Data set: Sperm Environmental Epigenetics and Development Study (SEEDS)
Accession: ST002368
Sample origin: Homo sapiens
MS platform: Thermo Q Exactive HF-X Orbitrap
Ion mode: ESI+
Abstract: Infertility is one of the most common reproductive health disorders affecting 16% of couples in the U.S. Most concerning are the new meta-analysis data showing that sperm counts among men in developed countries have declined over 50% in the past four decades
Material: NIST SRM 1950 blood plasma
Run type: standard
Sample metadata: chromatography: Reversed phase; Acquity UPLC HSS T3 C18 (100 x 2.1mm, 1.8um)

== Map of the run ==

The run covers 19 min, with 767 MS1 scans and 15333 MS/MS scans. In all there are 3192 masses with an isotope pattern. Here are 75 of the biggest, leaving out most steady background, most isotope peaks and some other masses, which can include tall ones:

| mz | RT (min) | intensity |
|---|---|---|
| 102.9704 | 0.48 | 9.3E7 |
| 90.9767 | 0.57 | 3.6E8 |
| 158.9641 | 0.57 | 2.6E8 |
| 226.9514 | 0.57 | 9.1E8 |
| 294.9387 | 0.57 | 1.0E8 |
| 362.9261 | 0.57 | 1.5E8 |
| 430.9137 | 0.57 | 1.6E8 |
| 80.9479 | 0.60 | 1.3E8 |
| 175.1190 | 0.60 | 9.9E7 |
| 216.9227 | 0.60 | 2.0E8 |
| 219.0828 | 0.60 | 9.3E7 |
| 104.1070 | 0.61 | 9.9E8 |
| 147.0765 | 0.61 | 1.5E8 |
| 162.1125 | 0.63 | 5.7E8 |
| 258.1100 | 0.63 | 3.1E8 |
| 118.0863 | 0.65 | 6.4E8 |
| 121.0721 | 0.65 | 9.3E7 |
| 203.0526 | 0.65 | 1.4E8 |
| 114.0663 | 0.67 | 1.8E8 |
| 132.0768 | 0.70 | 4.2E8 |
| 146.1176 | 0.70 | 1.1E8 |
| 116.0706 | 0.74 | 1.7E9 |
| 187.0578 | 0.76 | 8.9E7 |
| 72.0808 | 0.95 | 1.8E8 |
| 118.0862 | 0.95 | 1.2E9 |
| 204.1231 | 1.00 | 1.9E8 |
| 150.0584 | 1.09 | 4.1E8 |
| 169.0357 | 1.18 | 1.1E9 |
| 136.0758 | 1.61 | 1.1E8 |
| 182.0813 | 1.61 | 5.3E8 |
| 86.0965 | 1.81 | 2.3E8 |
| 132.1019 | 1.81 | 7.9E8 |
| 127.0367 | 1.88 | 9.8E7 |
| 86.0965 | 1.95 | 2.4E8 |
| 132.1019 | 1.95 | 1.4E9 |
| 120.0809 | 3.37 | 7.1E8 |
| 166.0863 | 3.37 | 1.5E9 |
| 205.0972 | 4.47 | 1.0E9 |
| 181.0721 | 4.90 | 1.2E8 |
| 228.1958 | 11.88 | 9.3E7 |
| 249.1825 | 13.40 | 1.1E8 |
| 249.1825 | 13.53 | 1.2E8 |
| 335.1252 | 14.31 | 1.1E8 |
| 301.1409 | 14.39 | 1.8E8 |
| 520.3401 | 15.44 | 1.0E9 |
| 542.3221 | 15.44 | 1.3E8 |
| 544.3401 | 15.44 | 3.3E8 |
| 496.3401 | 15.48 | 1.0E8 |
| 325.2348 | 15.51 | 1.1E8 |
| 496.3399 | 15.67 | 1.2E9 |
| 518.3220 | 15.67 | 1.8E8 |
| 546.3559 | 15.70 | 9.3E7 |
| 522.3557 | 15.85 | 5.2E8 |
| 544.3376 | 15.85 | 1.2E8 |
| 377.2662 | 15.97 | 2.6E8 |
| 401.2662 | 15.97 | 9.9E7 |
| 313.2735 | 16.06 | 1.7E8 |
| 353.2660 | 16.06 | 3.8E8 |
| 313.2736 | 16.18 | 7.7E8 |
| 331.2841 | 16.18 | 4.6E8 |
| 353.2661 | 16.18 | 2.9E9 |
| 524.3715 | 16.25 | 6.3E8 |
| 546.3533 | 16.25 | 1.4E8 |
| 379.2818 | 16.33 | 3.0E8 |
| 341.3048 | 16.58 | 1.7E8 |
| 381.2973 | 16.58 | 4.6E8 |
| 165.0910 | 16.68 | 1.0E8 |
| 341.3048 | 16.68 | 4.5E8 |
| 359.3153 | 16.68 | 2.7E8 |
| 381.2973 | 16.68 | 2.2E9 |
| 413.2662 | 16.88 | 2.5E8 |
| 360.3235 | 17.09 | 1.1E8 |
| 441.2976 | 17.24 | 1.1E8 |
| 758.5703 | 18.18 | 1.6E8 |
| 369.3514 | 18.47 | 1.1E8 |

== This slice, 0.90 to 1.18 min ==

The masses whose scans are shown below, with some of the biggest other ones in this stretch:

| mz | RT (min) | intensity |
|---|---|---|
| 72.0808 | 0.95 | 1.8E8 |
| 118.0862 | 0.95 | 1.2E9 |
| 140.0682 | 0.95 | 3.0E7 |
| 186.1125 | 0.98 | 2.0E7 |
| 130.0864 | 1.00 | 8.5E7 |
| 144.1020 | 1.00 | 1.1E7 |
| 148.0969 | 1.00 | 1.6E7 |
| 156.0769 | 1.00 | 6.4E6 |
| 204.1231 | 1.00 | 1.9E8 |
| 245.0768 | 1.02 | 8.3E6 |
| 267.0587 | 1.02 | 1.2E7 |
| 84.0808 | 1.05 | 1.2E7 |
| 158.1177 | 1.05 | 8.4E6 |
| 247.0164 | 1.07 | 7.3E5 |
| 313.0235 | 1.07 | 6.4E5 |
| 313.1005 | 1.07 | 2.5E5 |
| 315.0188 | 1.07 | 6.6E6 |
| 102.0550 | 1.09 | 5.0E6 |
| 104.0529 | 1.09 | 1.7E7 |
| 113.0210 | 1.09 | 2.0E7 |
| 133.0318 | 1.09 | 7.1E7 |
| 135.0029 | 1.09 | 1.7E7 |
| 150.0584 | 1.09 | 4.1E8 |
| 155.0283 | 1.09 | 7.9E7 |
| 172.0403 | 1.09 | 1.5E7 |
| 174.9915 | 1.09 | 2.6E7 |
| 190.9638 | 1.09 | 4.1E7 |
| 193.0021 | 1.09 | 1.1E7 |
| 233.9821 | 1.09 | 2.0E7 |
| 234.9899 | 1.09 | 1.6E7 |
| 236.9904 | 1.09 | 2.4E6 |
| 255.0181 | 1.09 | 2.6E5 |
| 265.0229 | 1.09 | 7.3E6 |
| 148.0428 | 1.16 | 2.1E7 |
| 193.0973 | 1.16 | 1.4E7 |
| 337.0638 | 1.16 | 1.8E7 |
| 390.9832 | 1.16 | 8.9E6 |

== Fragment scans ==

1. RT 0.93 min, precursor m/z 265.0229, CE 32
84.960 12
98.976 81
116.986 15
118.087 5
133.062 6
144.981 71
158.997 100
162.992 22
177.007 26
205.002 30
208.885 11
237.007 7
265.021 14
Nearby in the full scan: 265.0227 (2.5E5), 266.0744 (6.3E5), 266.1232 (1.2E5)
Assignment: Reads as calcium adduct ion (CaC7H13O8+). Estimated probability 0.92.

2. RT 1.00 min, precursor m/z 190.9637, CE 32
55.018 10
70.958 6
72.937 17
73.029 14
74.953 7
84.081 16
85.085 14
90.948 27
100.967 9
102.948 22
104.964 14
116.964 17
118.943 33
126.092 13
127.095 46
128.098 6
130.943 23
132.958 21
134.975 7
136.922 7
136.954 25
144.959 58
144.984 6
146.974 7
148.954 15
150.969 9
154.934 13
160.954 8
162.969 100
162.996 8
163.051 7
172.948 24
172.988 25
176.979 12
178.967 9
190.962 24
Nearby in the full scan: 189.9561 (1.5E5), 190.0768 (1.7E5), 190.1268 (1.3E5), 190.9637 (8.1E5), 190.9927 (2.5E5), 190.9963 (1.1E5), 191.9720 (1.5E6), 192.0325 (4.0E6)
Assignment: Reads as inorganic or metal-containing ion. Estimated probability 0.80.

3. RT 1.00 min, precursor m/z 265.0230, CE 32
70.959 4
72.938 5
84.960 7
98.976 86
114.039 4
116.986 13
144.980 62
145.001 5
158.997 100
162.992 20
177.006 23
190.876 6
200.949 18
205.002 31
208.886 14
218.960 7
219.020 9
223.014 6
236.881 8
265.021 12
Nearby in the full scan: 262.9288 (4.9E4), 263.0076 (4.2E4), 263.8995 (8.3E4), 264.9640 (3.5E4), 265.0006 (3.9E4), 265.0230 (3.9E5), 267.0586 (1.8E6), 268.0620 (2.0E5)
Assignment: Reads as calcium adduct ion (CaC7H13O8+). Estimated probability 0.92.

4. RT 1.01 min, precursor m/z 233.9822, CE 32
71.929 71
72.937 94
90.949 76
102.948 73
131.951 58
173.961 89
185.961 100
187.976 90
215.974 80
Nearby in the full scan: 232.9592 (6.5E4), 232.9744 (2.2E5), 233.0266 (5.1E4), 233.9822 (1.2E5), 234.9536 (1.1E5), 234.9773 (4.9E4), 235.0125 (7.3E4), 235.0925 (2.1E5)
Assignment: Reads as inorganic or metal-containing ion. Estimated probability 0.80.

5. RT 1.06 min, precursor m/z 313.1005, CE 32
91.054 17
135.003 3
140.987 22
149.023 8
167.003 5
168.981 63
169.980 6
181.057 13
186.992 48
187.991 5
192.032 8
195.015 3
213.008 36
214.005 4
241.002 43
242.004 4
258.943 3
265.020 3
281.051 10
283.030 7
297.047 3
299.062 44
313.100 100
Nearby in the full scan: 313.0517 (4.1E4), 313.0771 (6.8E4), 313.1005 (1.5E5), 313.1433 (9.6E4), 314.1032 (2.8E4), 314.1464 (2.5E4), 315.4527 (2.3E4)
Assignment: Small ions: 91.054 C7H7+. Possible markers: 91.054 (benzyl or tropylium). Formula: undetermined. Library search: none. The spectrum may be mixed.

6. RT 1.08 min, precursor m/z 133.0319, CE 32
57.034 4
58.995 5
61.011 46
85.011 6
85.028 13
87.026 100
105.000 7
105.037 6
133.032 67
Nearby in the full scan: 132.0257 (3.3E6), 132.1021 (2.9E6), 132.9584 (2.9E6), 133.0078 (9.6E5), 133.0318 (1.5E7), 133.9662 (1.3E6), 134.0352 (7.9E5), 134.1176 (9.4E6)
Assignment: Ion formula C5H9O2S+; adduct and structure open. Estimated probability 1.00. Class: Lactones.
Fragment ions: m/z 133.032 C5H9O2S+ precursor; m/z 105.037 C4H9OS+; m/z 105.000 C3H5O2S+; m/z 87.026 C4H7S+; m/z 85.028 C4H5O2+; m/z 85.011 C4H5S+; m/z 61.011 C2H5S+; m/z 58.995 C2H3S+; m/z 57.034 C3H5O+

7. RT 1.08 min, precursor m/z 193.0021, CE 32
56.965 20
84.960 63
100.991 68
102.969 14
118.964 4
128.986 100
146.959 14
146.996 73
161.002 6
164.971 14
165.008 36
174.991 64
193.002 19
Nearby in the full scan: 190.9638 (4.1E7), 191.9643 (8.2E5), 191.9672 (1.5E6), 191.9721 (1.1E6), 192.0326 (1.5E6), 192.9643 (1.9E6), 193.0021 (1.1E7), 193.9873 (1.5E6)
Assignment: Reads as calcium adduct ion (CaC4H9O6+). Estimated probability 0.97.

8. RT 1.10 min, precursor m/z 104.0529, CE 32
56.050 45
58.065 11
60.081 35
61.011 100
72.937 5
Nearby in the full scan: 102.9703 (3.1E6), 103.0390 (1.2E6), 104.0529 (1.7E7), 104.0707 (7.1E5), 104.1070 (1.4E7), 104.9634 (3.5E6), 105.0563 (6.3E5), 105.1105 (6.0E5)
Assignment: Ion formula C4H10NS+; adduct and structure open. Possibly formed in the source. Estimated probability 1.00.
Fragment ions: m/z 61.011 C2H5S+; m/z 60.081 C3H10N+; m/z 58.065 C3H8N+; m/z 56.050 C3H6N+

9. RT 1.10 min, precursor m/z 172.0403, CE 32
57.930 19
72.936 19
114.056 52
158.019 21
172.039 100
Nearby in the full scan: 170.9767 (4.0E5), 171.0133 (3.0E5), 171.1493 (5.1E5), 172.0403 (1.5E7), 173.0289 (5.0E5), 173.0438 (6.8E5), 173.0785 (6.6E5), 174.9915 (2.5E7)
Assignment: Ion formula C5H11NNaO2S+; adduct and structure open. This ion alone may not settle the call.

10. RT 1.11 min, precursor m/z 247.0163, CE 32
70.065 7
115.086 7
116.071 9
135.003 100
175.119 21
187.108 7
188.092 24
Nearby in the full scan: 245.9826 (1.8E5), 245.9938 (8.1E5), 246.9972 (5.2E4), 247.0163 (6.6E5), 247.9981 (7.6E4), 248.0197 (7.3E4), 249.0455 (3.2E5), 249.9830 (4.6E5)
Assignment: Formula: undetermined. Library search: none.

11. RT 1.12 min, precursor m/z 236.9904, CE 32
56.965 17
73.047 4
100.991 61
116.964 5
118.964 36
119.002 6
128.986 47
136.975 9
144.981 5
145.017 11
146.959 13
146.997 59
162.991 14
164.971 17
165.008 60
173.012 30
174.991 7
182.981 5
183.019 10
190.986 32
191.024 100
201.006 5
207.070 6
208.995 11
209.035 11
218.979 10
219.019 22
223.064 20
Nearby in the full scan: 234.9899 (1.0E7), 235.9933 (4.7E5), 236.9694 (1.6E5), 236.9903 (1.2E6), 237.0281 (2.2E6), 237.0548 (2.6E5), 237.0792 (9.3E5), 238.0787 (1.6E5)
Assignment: Reads as inorganic or metal-containing ion. This scan alone may not settle the call. Estimated probability 0.78. The spectrum may be mixed.

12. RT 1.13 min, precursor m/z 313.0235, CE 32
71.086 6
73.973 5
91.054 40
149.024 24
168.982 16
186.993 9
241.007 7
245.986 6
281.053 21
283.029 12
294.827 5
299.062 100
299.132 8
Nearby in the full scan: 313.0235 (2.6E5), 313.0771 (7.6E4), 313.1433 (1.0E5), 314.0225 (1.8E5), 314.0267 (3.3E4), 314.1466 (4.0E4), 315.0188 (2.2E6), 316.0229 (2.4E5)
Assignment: Small ions: 91.054 C7H7+, 71.086 C5H11+. Possible markers: 91.054 (benzyl or tropylium). Formula: undetermined. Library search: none.

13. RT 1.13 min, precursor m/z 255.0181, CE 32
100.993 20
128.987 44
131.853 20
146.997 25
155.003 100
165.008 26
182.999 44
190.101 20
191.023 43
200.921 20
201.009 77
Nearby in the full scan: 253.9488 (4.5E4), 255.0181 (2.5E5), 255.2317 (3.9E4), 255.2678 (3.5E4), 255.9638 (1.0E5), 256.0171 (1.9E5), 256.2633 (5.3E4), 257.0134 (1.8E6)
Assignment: Formula candidates: C8H7N4O4S+ 0.85. The first would be C8H6N4O4S as [M+H]+. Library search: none.

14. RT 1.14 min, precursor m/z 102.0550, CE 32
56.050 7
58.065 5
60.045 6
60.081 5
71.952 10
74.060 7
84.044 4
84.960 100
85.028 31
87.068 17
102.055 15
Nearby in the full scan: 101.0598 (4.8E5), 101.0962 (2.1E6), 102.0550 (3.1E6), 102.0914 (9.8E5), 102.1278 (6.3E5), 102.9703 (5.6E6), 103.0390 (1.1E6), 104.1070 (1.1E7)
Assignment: Ion formula C4H8NO2+; adduct and structure open. Possibly formed in the source.

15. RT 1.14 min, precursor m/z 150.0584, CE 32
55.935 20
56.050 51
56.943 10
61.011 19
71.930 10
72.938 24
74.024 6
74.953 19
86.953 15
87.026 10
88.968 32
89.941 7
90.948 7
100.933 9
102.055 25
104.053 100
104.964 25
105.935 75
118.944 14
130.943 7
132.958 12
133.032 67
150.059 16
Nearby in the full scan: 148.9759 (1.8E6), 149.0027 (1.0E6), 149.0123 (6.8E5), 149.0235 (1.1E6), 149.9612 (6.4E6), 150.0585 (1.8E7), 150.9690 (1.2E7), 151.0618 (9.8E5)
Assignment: Likely Methionine, CSCCC(N)C(=O)O (C5H11NO2S, [M+H]+). Estimated probability 0.77. Class: Carboxylic acids and derivatives.
Fragment ions: m/z 150.059 C5H12NO2S+ precursor; m/z 133.032 C5H9O2S+; m/z 104.053 C4H10NS+; m/z 102.055 C4H8NO2+; m/z 87.026 C4H7S+; m/z 74.024 C2H4NO2+; m/z 61.011 C2H5S+; m/z 56.050 C3H6N+
Ranked candidates for C5H11NO2S [M+H]+: 77% Methionine, CSCCC(N)C(=O)O; 23% none of these

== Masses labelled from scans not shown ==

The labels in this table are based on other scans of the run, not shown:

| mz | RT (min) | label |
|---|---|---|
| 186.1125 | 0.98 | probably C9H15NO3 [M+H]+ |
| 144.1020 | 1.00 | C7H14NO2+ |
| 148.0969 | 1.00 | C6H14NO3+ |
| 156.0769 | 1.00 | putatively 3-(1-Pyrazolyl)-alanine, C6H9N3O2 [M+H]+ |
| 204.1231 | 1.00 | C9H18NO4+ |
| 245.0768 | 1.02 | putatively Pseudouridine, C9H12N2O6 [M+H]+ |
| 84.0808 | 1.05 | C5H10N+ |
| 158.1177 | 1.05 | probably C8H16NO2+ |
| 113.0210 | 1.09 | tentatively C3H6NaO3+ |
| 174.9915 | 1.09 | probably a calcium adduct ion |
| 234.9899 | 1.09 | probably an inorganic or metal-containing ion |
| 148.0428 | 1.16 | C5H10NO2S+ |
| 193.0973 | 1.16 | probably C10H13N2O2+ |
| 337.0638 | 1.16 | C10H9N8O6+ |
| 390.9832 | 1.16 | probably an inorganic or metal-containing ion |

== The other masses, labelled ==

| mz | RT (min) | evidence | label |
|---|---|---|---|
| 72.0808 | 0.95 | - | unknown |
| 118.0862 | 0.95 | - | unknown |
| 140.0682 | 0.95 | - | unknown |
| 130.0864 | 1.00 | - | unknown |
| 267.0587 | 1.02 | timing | probably [M+Na]+ of the molecule that gives 245.0768 (putatively Pseudouridine) |
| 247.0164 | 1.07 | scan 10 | unknown |
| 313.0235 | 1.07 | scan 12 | unknown |
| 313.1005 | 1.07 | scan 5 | unknown |
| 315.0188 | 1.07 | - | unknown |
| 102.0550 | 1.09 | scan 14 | probably C4H8NO2+ |
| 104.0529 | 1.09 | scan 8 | C4H10NS+ |
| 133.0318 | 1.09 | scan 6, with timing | probably [M+H-NH3]+ of the molecule that gives 150.0584 (likely Methionine) |
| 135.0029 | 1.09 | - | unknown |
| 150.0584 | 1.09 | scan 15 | likely Methionine, C5H11NO2S [M+H]+ |
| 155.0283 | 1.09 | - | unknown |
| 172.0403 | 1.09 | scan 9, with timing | probably [M+Na]+ of the molecule that gives 150.0584 (likely Methionine) |
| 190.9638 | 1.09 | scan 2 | probably an inorganic or metal-containing ion |
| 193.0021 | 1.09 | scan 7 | probably a calcium adduct ion |
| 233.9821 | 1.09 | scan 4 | probably an inorganic or metal-containing ion |
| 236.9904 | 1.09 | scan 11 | probably an inorganic or metal-containing ion |
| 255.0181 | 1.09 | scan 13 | unknown |
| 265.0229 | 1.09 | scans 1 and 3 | probably a calcium adduct ion |

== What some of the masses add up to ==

- At 1.02 min, 2 masses probably come from one molecule, putatively Pseudouridine (C9H12N2O6): 245.0768 [M+H]+ and 267.0587 [M+Na]+.
- At 1.09 min, 3 masses probably come from one molecule, likely Methionine (C5H11NO2S): 150.0584 [M+H]+, 172.0403 [M+Na]+ and 133.0318 [M+H-NH3]+.